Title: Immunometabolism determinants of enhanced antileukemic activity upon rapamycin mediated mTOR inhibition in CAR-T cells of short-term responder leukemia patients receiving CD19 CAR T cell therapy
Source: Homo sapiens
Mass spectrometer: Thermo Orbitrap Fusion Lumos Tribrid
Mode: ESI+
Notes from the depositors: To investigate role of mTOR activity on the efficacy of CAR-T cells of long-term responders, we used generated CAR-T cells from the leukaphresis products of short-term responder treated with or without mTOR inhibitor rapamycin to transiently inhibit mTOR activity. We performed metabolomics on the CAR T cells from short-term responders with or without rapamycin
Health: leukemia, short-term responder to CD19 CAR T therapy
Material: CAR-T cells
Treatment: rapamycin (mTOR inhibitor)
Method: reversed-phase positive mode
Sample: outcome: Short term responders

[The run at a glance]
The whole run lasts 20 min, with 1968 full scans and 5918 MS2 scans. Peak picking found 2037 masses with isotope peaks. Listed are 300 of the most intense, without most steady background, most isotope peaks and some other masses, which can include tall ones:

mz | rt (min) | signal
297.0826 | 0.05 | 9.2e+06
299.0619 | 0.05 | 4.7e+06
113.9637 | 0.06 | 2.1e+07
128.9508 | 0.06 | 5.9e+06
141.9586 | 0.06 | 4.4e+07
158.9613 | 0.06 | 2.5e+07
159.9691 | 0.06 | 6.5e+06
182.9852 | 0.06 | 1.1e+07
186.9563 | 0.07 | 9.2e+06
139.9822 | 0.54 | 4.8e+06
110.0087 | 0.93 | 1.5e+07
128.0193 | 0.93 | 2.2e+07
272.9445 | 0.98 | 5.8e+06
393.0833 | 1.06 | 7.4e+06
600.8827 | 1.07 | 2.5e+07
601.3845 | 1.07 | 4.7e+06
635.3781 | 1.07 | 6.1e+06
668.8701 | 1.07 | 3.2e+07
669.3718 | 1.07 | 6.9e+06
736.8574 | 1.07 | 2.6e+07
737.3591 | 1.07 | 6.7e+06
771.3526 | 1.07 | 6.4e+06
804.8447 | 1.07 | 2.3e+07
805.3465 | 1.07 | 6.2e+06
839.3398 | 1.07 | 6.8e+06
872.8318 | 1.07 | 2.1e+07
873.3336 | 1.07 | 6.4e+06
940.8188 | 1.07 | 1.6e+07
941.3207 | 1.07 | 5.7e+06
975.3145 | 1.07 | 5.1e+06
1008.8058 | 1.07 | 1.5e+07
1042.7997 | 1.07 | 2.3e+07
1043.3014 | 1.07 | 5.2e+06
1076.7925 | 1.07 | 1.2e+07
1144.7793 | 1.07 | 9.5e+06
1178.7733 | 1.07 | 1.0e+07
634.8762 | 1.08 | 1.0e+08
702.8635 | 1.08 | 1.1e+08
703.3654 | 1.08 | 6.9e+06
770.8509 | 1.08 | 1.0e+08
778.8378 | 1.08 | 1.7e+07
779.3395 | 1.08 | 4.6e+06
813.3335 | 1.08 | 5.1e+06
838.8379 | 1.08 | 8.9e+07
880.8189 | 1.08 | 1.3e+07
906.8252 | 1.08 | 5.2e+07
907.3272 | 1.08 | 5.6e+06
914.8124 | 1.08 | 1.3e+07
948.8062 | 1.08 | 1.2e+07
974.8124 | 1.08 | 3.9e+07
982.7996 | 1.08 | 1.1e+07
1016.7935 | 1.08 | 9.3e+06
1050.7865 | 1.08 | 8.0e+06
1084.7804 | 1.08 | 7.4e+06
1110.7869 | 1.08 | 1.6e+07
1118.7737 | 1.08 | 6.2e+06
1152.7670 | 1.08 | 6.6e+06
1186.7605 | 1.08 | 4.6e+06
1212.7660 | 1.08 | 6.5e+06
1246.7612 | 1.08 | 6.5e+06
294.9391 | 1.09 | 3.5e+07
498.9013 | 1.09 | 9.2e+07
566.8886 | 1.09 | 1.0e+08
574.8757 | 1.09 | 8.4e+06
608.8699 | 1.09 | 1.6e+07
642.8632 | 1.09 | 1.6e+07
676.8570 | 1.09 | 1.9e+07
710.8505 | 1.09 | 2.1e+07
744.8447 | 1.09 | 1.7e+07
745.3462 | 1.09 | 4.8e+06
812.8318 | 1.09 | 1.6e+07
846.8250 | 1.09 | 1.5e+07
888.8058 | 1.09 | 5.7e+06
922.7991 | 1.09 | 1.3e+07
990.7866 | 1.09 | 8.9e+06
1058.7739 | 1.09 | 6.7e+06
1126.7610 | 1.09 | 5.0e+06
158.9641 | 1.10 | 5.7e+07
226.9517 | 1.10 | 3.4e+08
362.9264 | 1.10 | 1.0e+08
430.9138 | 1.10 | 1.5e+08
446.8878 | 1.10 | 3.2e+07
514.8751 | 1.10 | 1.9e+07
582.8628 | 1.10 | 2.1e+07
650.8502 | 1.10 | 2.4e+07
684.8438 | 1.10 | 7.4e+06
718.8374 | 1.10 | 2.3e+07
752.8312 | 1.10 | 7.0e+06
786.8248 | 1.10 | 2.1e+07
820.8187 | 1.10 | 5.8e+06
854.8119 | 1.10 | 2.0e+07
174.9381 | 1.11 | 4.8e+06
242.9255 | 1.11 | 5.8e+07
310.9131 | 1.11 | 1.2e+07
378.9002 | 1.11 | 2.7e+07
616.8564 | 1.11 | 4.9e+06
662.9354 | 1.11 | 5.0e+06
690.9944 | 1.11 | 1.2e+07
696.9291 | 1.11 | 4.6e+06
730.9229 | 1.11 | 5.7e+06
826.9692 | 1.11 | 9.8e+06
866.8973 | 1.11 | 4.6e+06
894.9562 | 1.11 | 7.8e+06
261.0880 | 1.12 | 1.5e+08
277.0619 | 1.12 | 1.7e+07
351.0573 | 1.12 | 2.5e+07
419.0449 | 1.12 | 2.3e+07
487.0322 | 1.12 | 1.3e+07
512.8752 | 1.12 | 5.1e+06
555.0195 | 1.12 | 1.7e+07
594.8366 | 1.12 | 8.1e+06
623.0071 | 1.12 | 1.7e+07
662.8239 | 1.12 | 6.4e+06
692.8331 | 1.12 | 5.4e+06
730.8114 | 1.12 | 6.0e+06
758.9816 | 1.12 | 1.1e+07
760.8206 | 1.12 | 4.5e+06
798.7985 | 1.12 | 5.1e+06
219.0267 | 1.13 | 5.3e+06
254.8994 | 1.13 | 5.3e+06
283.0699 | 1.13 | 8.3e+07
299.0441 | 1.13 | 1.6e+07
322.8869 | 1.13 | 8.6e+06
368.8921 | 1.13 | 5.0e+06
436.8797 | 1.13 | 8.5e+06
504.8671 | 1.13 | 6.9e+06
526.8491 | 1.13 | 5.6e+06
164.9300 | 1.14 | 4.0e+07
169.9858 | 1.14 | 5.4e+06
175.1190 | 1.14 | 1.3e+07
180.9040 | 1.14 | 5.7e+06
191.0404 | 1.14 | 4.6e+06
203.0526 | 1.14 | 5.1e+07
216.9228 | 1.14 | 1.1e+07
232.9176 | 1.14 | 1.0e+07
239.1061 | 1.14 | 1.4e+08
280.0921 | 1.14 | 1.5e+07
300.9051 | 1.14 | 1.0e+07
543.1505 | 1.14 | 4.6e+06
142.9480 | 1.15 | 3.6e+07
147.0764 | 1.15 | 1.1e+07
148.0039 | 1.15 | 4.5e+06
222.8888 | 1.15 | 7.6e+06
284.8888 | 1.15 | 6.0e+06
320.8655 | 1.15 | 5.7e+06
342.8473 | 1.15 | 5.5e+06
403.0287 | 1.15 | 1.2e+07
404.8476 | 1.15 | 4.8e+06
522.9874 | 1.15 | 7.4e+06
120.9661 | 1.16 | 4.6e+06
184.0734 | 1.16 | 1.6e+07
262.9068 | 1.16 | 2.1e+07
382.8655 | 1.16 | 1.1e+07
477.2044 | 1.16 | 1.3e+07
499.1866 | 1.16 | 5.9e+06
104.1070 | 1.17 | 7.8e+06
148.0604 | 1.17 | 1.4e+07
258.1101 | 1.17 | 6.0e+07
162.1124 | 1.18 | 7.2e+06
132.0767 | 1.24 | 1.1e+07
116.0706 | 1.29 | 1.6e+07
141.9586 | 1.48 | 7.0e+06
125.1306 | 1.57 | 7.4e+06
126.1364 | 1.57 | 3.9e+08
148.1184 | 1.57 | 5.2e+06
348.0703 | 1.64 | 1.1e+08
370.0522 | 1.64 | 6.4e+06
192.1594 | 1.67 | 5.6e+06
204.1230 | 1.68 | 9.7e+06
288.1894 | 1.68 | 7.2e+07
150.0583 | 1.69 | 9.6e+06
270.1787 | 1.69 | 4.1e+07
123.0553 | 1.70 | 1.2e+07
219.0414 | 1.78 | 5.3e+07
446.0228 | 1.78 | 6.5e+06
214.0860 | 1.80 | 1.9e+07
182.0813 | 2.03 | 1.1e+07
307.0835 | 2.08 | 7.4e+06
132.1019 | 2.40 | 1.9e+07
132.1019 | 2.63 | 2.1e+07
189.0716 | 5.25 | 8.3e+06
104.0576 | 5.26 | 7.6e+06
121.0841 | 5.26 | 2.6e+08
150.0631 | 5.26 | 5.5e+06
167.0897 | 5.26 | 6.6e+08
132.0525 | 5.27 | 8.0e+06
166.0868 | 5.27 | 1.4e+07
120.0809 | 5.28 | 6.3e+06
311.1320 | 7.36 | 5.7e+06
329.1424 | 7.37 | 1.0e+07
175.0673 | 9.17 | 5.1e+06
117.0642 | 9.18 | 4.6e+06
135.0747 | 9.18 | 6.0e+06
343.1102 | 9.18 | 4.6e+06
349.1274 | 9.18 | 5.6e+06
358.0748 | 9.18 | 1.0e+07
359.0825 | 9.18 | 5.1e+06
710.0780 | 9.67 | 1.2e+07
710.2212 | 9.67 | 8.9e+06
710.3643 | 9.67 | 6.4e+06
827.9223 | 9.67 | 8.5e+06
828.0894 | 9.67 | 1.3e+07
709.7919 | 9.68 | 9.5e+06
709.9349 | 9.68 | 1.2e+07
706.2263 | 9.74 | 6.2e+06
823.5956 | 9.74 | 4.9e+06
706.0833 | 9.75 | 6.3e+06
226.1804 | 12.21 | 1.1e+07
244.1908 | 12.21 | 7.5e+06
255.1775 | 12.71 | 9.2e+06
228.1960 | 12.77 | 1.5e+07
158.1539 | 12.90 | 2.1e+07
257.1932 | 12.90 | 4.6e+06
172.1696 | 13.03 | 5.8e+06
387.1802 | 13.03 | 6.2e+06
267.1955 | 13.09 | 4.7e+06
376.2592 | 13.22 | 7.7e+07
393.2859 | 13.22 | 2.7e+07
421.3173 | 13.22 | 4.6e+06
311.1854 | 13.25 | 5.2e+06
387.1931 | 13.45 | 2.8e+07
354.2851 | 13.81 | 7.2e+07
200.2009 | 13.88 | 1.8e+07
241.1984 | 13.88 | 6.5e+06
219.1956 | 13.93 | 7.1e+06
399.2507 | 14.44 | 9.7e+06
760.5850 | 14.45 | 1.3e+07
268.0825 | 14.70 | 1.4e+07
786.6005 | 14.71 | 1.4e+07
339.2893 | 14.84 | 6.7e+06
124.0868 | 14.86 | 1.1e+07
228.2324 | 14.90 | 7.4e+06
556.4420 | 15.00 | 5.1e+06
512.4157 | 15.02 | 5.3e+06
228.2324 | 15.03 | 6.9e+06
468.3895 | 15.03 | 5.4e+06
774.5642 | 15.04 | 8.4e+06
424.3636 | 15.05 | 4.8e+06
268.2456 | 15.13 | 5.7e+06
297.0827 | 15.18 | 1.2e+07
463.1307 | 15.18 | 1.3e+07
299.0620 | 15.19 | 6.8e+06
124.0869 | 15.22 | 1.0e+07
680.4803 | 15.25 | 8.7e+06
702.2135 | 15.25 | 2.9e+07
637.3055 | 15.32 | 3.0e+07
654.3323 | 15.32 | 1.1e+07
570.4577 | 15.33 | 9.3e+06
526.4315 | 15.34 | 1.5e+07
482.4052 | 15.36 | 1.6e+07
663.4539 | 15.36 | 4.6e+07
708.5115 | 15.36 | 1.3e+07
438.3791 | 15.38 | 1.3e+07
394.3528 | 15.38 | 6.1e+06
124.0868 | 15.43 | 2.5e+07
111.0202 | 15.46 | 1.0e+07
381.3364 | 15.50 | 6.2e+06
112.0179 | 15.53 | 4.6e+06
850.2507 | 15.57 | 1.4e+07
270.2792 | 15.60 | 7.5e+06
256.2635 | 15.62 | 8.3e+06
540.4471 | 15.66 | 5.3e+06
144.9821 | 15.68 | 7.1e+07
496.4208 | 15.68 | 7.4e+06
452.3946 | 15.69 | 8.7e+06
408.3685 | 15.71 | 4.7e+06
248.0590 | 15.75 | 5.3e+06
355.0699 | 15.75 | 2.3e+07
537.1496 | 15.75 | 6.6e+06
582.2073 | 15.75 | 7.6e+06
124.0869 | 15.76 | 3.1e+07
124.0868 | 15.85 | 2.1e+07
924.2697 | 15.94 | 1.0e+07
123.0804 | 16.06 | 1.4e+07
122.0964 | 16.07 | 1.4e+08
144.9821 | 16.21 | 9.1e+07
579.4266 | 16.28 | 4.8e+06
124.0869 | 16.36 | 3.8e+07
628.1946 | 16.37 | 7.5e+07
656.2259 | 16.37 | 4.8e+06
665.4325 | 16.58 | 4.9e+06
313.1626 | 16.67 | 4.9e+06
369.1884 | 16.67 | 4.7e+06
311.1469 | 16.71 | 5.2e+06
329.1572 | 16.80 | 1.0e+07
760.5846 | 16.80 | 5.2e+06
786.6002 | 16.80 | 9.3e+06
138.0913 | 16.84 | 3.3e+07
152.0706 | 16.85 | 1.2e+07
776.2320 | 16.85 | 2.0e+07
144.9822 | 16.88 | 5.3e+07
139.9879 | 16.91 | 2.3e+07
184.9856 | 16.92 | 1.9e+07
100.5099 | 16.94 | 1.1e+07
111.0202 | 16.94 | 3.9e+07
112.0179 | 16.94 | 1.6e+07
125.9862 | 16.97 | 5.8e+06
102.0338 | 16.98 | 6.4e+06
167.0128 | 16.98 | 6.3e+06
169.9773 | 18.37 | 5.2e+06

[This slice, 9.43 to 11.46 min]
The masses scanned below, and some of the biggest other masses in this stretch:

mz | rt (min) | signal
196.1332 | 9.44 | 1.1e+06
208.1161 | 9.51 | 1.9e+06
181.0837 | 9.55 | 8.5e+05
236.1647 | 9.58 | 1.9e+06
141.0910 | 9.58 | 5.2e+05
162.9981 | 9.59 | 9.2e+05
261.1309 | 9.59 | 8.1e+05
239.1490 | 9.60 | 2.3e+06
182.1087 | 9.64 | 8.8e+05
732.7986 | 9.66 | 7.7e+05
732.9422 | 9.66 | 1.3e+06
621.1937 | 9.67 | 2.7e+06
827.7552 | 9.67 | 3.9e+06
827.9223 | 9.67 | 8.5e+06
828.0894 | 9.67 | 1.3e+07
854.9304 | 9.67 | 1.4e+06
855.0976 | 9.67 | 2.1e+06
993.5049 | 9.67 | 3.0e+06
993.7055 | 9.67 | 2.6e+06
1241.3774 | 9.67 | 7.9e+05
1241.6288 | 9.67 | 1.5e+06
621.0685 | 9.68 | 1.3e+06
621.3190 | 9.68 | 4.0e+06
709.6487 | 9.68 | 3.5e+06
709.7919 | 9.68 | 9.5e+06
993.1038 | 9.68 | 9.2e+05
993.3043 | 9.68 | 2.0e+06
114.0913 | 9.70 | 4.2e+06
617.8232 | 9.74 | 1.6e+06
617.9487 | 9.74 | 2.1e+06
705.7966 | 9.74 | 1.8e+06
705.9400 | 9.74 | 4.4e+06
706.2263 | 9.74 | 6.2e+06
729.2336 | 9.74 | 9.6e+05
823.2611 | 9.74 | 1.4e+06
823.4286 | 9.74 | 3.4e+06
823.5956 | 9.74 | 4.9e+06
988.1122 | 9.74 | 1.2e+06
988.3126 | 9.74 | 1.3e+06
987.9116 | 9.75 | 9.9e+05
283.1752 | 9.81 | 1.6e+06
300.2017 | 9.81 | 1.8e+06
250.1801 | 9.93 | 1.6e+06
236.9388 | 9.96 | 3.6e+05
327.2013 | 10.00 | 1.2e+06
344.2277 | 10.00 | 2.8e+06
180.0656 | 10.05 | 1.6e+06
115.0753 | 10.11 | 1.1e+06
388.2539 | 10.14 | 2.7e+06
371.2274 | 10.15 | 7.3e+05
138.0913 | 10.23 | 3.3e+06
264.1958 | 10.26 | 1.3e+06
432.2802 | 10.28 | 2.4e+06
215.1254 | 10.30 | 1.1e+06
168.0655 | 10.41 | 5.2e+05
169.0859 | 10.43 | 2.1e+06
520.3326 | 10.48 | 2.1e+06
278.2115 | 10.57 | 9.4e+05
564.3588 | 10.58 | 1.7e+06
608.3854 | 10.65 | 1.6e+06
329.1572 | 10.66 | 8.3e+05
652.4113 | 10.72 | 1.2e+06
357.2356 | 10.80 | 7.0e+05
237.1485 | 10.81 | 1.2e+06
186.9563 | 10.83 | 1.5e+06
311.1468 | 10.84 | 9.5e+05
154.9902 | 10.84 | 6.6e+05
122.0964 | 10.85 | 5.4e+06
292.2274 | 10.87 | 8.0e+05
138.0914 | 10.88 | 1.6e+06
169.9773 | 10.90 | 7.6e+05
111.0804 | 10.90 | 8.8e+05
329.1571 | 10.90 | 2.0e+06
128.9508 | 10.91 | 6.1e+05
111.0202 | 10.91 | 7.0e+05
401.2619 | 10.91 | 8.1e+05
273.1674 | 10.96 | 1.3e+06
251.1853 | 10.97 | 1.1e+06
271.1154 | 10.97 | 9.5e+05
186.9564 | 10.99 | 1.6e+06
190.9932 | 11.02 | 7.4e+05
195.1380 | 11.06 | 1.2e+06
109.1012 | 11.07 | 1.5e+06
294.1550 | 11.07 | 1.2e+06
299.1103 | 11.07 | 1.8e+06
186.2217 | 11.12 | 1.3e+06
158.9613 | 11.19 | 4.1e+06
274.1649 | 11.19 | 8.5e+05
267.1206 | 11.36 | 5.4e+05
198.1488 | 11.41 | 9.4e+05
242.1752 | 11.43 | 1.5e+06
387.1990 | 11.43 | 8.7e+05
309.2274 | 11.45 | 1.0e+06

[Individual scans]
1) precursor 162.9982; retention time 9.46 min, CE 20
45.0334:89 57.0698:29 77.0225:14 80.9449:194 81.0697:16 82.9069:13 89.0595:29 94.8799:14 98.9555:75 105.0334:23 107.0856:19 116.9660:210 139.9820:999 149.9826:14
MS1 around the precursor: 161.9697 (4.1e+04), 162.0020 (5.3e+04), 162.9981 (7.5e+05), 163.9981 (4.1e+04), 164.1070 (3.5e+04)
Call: Reads as inorganic or metal-containing ion. Confidence 0.80.

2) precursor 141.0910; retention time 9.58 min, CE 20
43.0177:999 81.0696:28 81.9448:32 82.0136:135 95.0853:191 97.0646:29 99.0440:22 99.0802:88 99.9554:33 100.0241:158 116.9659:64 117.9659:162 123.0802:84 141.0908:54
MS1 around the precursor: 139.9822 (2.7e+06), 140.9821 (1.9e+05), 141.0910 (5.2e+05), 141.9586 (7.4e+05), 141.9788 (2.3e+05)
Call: Losses from the precursor: CH2O2 to 95.0853. Assigned ions: 95.0853 C7H11+, 43.0177 C2H3O+. Likely formula C8H12O2 ([M+H]+, ion C8H13O2+). Confidence 0.78.

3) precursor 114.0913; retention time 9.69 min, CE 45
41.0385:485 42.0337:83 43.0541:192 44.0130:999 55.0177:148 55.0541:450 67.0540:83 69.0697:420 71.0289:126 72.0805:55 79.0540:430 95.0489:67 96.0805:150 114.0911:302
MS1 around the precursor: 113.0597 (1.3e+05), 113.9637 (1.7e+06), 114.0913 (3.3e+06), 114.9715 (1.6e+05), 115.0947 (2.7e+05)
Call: Best structure, with high confidence: Caprolactam, OC1=NCCCCC1 (C6H11NO, [M+H]+). Confidence 0.92. Class: Lactams.
Ranked candidates for C6H11NO [M+H]+:
  Caprolactam, OC1=NCCCCC1, p=0.92
  Cyclohexanone oxime, ON=C1CCCCC1, p=0.03
  none of these, p=0.05

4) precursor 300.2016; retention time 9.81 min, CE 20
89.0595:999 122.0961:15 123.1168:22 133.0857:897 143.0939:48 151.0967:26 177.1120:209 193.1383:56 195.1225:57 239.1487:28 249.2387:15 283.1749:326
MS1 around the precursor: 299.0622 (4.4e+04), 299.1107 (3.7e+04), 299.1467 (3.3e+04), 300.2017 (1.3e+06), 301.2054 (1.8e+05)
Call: Assigned product ions: 133.0857 C6H13O3+, 89.0595 C4H9O2+. Best structure, with high confidence: Hexaethylene glycol, OCCOCCOCCOCCOCCOCCO (C12H26O7, [M+NH4]+). Confidence 0.94. Class: Organooxygen compounds.
Ranked candidates for C12H26O7 [M+NH4]+:
  Hexaethylene glycol, OCCOCCOCCOCCOCCOCCO, p=0.94
  none of these, p=0.06

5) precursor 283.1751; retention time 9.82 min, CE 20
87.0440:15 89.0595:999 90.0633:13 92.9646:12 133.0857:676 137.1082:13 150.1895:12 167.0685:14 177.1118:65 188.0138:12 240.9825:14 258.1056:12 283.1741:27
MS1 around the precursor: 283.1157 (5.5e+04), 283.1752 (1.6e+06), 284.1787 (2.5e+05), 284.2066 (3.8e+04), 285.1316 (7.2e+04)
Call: Comes out with scan 4, and the two masses fit one molecule, C12H26O7, as [M+NH4]+ there and [M+H]+ here. That would make the ion C12H27O7+.

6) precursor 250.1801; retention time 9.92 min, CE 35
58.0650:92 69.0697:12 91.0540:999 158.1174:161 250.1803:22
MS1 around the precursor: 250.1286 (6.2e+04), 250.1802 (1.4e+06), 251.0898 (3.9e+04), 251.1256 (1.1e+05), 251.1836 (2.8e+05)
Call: Likely formula C15H24NO2 ([M]+, ion C15H24NO2+). Confidence 0.91. Class: Benzene and substituted derivatives.
Ranked candidates for C15H24NO2 [M]+:
  C[N+](C)(CCCCCC(=O)O)Cc1ccccc1 (in silico), p=0.23
  none of these, p=0.77

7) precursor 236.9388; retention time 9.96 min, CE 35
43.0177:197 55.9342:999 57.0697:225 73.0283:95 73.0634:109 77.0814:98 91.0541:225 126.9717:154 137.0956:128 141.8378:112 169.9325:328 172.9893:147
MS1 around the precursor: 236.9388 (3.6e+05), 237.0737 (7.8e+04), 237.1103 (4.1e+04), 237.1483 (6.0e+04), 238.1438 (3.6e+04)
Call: Reads as inorganic or metal-containing ion. Confidence 0.80.

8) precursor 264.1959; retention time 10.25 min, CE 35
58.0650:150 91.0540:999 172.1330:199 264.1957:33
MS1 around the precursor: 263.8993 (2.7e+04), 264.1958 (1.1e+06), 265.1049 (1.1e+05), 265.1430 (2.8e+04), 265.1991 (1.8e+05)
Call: Likely formula C16H26NO2 ([M]+, ion C16H26NO2+). Confidence 0.91. Class: Benzene and substituted derivatives.
Ranked candidates for C16H26NO2 [M]+:
  C[N+](C)(CCCCCCC(=O)O)Cc1ccccc1 (in silico), p=0.18
  none of these, p=0.82

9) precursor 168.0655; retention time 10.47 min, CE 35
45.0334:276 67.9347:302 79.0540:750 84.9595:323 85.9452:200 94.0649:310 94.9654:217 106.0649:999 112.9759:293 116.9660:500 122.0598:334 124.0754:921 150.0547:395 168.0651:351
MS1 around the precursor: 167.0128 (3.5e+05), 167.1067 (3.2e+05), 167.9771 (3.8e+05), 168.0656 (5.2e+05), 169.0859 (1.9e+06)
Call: Peaks explained: 124.0754 C7H10NO+, 106.0649 C7H8N+, 79.0540 C6H7+. Composition C8H10NO3+; not identified further. Confidence 0.99.

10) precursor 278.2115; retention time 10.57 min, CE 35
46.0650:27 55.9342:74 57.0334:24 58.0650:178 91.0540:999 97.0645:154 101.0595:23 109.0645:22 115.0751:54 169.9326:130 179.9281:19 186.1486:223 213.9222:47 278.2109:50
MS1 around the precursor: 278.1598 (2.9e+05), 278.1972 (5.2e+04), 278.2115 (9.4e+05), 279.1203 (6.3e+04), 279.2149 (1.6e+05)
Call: Likely formula C17H28NO2 ([M]+, ion C17H28NO2+). Confidence 0.84.
Ranked candidates for C17H28NO2 [M]+:
  C[N+](C)(CCCCCCCC(=O)O)Cc1ccccc1 (in silico), p=0.12
  CCOC(=O)CCCCC[N+](C)(C)Cc1ccccc1 (in silico), p=0.06
  none of these, p=0.82

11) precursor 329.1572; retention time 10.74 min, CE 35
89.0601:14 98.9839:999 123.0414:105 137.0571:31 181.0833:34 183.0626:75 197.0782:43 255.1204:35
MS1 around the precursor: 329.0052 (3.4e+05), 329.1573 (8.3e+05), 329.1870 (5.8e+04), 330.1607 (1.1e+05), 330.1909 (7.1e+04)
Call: Composition C14H26NaO7+; not identified further. Another ion of the same compound would help confirm this. Confidence 0.91.

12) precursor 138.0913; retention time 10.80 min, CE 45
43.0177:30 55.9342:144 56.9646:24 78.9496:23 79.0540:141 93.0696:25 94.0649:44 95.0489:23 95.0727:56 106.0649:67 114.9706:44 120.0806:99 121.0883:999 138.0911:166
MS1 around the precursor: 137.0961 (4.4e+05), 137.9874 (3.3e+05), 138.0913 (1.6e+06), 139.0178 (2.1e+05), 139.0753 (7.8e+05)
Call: Assigned product ions: 120.0806 C8H10N+, 106.0649 C7H8N+, 94.0649 C6H8N+, 79.0540 C6H7+. Composition C8H12NO+; not identified further. Confidence 1.00.
Ranked candidates:
  2,4,6-Trimethylpyridine 1-oxide, Cc1cc(C)[n+]([O-])c(C)c1 as [M+H]+, p=0.17
  1-hydroxy-2,3,6-trimethylpyridin-1-ium, Cc1ccc(C)[n+](O)c1C as [M]+, p=0.06
  none of these, p=0.77

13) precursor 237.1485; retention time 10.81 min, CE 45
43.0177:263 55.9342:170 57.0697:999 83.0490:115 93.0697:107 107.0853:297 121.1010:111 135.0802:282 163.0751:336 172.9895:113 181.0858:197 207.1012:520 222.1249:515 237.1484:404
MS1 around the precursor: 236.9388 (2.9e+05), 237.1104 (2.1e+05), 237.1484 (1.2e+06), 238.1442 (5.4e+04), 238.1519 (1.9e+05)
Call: Likely formula C14H20O3 ([M+H]+, ion C14H21O3+). Confidence 0.93.

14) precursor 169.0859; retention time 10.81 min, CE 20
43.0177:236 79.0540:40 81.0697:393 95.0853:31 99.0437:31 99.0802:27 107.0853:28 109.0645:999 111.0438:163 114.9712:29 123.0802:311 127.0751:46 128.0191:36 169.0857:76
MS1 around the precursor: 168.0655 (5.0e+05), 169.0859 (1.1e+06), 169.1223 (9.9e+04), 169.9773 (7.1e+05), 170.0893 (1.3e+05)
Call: Fragments: 127.0751 C7H11O2+, 123.0802 C8H11O+, 111.0438 C6H7O2+, 109.0645 C7H9O+, 81.0697 C6H9+, 43.0177 C2H3O+. Likely formula C9H12O3 ([M+H]+, ion C9H13O3+). Confidence 0.84.
Ranked candidates for C9H12O3 [M+H]+:
  3-methyl-2-(3-oxobutyl)-2H-furan-5-one, CC(=O)CCC1OC(=O)C=C1C, p=0.27
  3,5-dimethyl-5-(2-oxopropyl)furan-2-one, CC(=O)CC1(C)C=C(C)C(=O)O1, p=0.14
  CC(=O)CCC1=C(C)COC1=O (in silico), p=0.05
  none of these, p=0.54

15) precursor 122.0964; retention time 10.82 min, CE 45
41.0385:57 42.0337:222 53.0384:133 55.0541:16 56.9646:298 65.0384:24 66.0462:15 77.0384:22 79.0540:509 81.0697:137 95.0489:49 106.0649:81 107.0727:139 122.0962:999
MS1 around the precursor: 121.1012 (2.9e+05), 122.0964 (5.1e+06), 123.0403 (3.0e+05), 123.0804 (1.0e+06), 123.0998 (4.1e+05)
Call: Likely formula C8H11N ([M+H]+, ion C8H12N+). Confidence 0.98.
Ranked candidates for C8H11N [M+H]+:
  2,4,6-Trimethylpyridine, Cc1cc(C)nc(C)c1, p=0.57
  2,3,6-trimethylpyridine, Cc1ccc(C)c(C)n1, p=0.05
  none of these, p=0.38

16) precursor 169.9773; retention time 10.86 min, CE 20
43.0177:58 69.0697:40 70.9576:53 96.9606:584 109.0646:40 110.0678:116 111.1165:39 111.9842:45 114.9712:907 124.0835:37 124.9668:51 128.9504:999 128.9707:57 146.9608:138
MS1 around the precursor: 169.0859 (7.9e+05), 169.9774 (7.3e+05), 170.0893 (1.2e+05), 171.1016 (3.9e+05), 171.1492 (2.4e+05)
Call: Reads as inorganic or metal-containing ion. Confidence 0.80.

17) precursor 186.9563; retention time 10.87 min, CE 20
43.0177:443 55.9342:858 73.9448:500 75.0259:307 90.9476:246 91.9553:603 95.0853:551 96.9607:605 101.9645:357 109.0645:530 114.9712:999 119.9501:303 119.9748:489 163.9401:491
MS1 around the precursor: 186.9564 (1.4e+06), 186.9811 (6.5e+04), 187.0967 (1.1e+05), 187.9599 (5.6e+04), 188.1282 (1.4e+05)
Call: Reads as inorganic or metal-containing ion. Confidence 0.80.

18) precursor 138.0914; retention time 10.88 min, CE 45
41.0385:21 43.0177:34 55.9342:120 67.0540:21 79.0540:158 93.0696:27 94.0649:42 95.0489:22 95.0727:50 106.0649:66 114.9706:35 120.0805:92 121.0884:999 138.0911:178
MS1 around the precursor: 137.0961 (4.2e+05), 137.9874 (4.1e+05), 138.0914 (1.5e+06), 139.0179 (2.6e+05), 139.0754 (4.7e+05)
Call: Composition C8H12NO+; not identified further. Confidence 1.00.
Ranked candidates:
  2,4,6-Trimethylpyridine 1-oxide, Cc1cc(C)[n+]([O-])c(C)c1 as [M+H]+, p=0.17
  1-hydroxy-2,3,6-trimethylpyridin-1-ium, Cc1ccc(C)[n+](O)c1C as [M]+, p=0.06
  none of these, p=0.77

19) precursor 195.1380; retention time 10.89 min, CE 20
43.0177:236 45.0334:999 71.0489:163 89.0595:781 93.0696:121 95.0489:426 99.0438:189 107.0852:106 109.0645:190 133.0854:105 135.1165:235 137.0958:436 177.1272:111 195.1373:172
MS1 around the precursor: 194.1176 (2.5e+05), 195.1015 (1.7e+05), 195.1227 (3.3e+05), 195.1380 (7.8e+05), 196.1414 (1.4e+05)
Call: Assigned ions: 137.0958 C9H13O+, 95.0489 C6H7O+, 45.0334 C2H5O+. Likely formula C12H18O2 ([M+H]+, ion C12H19O2+). Confidence 0.91.

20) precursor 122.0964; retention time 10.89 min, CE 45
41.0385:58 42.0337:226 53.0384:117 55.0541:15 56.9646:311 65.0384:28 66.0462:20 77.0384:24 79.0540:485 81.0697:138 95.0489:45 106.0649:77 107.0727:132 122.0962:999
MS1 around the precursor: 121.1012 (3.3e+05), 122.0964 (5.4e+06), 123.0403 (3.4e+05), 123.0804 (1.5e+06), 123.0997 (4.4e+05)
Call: Likely formula C8H11N ([M+H]+, ion C8H12N+). Confidence 0.98. Class: Pyridines and derivatives.
Ranked candidates for C8H11N [M+H]+:
  2,4,6-Trimethylpyridine, Cc1cc(C)nc(C)c1, p=0.57
  2,3,6-trimethylpyridine, Cc1ccc(C)c(C)n1, p=0.05
  none of these, p=0.38

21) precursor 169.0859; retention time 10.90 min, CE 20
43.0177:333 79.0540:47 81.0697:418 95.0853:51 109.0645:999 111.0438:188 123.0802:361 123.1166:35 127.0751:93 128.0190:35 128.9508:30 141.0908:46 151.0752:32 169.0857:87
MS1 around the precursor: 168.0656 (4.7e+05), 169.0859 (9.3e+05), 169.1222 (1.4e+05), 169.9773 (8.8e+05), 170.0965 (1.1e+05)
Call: Likely formula C9H12O3 ([M+H]+, ion C9H13O3+). Confidence 0.84.
Ranked candidates for C9H12O3 [M+H]+:
  3-methyl-2-(3-oxobutyl)-2H-furan-5-one, CC(=O)CCC1OC(=O)C=C1C, p=0.27
  3,5-dimethyl-5-(2-oxopropyl)furan-2-one, CC(=O)CC1(C)C=C(C)C(=O)O1, p=0.14
  CC(=O)CCC1=C(C)COC1=O (in silico), p=0.05
  none of these, p=0.54

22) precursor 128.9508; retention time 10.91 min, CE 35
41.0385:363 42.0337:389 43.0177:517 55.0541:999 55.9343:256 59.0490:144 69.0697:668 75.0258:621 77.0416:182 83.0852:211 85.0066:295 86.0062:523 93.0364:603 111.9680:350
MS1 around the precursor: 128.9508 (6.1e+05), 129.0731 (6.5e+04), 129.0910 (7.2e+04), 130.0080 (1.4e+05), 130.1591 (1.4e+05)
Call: No formula scored well. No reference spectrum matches.

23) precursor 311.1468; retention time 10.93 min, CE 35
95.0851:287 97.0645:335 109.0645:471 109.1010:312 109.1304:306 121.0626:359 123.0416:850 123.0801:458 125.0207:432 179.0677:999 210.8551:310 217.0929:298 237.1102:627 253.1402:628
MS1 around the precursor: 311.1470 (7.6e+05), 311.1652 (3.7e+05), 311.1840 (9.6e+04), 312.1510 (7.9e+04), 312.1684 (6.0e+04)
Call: Likely formula C14H24O6 ([M+Na]+, ion C14H24NaO6+). This scan alone may not settle the call. Confidence 0.90.

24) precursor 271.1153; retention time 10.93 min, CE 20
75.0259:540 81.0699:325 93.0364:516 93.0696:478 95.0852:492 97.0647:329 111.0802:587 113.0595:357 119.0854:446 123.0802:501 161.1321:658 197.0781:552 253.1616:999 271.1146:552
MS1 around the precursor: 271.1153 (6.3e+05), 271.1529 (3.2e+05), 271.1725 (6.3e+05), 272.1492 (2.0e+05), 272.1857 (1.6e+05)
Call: Tentative composition C11H20NaO6+. The call may need more than this one scan. Confidence 0.69. The spectrum may be mixed.

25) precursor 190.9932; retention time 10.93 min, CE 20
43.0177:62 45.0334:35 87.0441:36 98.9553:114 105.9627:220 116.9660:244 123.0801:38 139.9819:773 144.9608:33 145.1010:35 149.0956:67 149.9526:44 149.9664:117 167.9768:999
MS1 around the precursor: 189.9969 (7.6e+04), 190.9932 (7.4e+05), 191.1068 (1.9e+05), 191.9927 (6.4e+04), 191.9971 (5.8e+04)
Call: Reads as inorganic or metal-containing ion. Confidence 0.80.

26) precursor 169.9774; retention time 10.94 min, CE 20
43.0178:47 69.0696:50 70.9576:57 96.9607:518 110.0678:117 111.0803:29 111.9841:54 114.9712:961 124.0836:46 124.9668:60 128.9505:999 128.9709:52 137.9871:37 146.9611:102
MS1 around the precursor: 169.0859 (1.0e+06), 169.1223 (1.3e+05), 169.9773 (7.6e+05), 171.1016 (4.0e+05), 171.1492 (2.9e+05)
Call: Reads as inorganic or metal-containing ion. Confidence 0.80.

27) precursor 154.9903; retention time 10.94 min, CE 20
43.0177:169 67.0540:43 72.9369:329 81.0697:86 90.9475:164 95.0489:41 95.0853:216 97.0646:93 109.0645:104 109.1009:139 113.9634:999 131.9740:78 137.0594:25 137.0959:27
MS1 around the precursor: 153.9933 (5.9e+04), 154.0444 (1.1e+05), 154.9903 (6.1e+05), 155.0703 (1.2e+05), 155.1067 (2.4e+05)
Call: By mass alone: 43.0177 C2H3O+. No formula scored well. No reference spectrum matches.

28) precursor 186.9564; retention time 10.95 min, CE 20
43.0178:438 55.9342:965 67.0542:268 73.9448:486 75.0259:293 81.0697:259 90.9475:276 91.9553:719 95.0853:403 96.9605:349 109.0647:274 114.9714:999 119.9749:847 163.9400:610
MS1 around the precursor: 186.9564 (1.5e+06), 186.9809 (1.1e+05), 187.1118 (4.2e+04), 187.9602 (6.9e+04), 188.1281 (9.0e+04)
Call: Reads as inorganic or metal-containing ion. Confidence 0.80.

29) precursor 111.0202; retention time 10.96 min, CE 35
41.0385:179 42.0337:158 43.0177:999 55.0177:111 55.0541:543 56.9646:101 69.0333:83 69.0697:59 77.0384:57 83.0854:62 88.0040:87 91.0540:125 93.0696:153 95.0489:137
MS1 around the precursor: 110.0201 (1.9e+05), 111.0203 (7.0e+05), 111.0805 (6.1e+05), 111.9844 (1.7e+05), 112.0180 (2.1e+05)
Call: By mass alone: 55.0177 C3H3O+, 43.0177 C2H3O+. No formula scored well. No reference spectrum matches. The spectrum may be mixed.

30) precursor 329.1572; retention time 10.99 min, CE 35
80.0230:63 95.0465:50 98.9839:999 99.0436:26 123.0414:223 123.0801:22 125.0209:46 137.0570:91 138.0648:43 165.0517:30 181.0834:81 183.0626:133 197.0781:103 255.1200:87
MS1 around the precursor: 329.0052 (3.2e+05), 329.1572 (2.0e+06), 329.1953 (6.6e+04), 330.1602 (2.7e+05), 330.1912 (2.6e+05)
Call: Tentative composition C14H26NaO7+. Another ion of the same compound would help confirm this. Confidence 0.85.

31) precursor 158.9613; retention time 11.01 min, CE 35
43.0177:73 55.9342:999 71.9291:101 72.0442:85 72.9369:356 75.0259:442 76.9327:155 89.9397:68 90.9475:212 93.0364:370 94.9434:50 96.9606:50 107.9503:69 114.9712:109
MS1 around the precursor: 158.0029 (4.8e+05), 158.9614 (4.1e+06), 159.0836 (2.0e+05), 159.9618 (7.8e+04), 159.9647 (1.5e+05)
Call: Reads as salt cluster ion. Confidence 0.97.

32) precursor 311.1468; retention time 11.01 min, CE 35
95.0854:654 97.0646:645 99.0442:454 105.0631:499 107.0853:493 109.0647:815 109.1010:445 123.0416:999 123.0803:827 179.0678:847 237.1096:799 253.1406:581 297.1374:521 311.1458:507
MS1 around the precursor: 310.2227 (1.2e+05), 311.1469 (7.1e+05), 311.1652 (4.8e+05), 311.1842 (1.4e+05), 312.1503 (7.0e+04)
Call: Fragment formulas: 179.0678 C8H12NaO3+, 123.0416 C5H8NaO2+. Tentative composition C14H24NaO6+. Confidence 0.50.

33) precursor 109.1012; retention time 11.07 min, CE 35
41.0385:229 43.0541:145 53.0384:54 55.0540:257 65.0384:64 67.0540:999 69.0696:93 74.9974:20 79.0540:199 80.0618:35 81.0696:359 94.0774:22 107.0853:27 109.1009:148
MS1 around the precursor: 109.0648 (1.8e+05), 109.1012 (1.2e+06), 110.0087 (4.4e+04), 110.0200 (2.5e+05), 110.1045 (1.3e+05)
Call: Assigned ions: 81.0696 C6H9+, 79.0540 C6H7+, 67.0540 C5H7+, 55.0540 C4H7+, 43.0541 C3H7+, 41.0385 C3H5+. Composition C8H13+; not identified further. Confidence 0.99.

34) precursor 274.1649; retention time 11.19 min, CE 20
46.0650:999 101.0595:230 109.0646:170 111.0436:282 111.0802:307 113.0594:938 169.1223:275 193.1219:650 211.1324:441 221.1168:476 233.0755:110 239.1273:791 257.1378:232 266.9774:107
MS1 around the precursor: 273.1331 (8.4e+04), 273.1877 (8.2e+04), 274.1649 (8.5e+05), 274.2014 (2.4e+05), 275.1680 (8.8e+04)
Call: Composition C13H24NO5+; not identified further. Confidence 0.96.

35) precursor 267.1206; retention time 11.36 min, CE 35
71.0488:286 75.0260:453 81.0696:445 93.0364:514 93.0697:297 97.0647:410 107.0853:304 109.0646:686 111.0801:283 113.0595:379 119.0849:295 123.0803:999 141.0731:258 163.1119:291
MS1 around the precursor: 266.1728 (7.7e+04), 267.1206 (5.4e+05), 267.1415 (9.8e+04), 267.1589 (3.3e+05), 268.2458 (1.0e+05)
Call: By mass alone: 123.0803 C8H11O+, 113.0595 C6H9O2+, 109.0646 C7H9O+, 97.0647 C6H9O+, 81.0696 C6H9+. No formula scored well. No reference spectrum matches.

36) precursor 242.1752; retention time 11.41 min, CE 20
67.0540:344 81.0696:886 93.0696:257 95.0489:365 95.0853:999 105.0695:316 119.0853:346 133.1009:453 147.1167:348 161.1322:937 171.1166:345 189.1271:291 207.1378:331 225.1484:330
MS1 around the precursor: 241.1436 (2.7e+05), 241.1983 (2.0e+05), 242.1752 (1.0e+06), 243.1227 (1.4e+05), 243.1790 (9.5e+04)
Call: Composition C13H24NO3+; not identified further. Confidence 0.99.

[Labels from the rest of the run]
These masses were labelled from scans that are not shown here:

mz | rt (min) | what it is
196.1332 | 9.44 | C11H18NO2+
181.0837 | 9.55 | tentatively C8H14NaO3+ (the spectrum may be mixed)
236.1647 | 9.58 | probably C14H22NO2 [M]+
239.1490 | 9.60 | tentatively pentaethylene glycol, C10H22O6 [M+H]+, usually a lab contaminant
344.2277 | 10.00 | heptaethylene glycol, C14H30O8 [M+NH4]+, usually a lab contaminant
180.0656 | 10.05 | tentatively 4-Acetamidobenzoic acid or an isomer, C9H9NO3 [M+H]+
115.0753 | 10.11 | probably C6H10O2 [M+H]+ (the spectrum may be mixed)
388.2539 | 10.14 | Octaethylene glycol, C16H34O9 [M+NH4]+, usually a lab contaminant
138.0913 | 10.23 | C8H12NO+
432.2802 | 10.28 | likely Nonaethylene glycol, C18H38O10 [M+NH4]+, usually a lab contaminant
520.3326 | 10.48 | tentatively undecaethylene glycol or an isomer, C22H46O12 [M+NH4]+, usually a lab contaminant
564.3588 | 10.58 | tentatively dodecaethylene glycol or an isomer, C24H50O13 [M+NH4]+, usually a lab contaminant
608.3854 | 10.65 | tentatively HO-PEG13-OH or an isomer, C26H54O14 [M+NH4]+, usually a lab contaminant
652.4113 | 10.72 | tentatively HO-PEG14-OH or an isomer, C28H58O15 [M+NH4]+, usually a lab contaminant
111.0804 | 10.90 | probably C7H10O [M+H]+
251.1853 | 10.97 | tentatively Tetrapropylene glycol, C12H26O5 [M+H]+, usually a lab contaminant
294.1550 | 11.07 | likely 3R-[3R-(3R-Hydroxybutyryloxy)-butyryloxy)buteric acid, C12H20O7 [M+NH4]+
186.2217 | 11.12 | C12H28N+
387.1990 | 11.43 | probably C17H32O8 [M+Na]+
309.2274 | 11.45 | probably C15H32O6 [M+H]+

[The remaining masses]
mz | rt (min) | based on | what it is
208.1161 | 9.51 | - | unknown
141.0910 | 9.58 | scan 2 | probably C8H12O2 [M+H]+
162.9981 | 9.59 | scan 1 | probably an inorganic or metal-containing ion
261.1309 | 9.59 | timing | probably [M+Na]+ of the molecule that gives 239.1490 (tentatively pentaethylene glycol), usually a lab contaminant
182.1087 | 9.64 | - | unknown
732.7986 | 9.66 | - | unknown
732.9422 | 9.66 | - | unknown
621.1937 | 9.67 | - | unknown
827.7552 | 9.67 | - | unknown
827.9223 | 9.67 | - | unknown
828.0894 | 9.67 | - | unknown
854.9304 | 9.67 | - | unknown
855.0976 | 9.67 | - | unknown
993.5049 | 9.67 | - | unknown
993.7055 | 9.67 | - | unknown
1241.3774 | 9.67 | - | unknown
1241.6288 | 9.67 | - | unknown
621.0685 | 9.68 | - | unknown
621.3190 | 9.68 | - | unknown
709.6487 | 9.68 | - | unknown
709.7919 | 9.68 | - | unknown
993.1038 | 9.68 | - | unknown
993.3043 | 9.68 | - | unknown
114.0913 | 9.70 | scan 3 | Caprolactam, C6H11NO [M+H]+, usually a lab contaminant
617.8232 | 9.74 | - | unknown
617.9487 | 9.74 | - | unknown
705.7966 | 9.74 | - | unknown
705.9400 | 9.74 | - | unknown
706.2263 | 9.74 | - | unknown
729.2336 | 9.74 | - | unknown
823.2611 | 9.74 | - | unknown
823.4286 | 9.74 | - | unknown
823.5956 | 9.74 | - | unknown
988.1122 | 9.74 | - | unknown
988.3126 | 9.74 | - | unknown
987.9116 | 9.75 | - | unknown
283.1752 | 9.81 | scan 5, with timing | probably [M+H]+ of the molecule that gives 300.2017 (Hexaethylene glycol), usually a lab contaminant
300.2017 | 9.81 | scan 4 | Hexaethylene glycol, C12H26O7 [M+NH4]+, usually a lab contaminant
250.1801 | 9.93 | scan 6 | probably C15H24NO2 [M]+
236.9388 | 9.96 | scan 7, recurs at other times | probably an inorganic or metal-containing ion (perhaps background, or a peak's tail)
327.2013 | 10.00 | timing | probably [M+H]+ of the molecule that gives 344.2277 (heptaethylene glycol), usually a lab contaminant
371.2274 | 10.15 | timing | probably [M+H]+ of the molecule that gives 388.2539 (Octaethylene glycol), usually a lab contaminant
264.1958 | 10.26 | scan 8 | probably C16H26NO2 [M]+
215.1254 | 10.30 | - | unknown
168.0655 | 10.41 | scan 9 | C8H10NO3+
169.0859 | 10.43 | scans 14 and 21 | probably C9H12O3 [M+H]+
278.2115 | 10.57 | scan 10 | probably C17H28NO2 [M]+
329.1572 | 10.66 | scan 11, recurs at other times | probably C14H26NaO7+ (perhaps background, or a peak's tail)
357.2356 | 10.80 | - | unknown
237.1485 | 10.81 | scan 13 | probably C14H20O3 [M+H]+
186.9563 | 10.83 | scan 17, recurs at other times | probably an inorganic or metal-containing ion (perhaps background, or a peak's tail)
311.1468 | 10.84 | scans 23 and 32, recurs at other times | probably C14H24O6 [M+Na]+ (perhaps background, or a peak's tail)
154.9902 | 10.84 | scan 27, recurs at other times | unknown (perhaps background, or a peak's tail)
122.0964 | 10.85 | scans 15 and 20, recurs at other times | probably C8H11N [M+H]+ (perhaps background, or a peak's tail)
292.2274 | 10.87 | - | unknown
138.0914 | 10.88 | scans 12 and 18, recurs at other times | C8H12NO+ (perhaps background, or a peak's tail)
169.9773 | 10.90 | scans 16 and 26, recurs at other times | probably an inorganic or metal-containing ion (perhaps background, or a peak's tail)
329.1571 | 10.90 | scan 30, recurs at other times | tentatively C14H26NaO7+ (perhaps background, or a peak's tail)
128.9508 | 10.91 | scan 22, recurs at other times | unknown (perhaps background, or a peak's tail)
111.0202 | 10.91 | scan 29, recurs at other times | unknown (perhaps background, or a peak's tail)
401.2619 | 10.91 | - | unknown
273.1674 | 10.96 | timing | probably [M+Na]+ of the molecule that gives 251.1853 (tentatively Tetrapropylene glycol), usually a lab contaminant
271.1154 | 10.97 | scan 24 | tentatively C11H20NaO6+ (the spectrum may be mixed)
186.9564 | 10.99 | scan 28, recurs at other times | probably an inorganic or metal-containing ion (perhaps background, or a peak's tail)
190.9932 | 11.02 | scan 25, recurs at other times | probably an inorganic or metal-containing ion (perhaps background, or a peak's tail)
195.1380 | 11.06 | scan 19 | probably C12H18O2 [M+H]+
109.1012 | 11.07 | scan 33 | C8H13+
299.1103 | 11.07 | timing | probably [M+Na]+ of the molecule that gives 294.1550 (C12H20O7)
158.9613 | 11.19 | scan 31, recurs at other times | probably a salt cluster ion (perhaps background, or a peak's tail)
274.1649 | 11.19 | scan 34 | C13H24NO5+
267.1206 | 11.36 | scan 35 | unknown
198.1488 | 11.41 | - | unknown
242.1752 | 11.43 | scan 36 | C13H24NO3+

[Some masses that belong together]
- At 9.60 min, 2 masses probably come from one molecule, tentatively pentaethylene glycol (C10H22O6), usually a lab contaminant: 239.1490 [M+H]+ and 261.1309 [M+Na]+.
- At 9.81 min, 2 masses probably come from one molecule, Hexaethylene glycol (C12H26O7), usually a lab contaminant: 300.2017 [M+NH4]+ and 283.1752 [M+H]+.
- At 10.00 min, 2 masses probably come from one molecule, heptaethylene glycol (C14H30O8), usually a lab contaminant: 344.2277 [M+NH4]+ and 327.2013 [M+H]+.
- At 10.14 min, 2 masses probably come from one molecule, Octaethylene glycol (C16H34O9), usually a lab contaminant: 388.2539 [M+NH4]+ and 371.2274 [M+H]+.
- At 10.97 min, 2 masses probably come from one molecule, tentatively Tetrapropylene glycol (C12H26O5), usually a lab contaminant: 251.1853 [M+H]+ and 273.1674 [M+Na]+.
- At 11.07 min, 2 masses probably come from one molecule, likely 3R-[3R-(3R-Hydroxybutyryloxy)-butyryloxy)buteric acid (C12H20O7): 294.1550 [M+NH4]+ and 299.1103 [M+Na]+.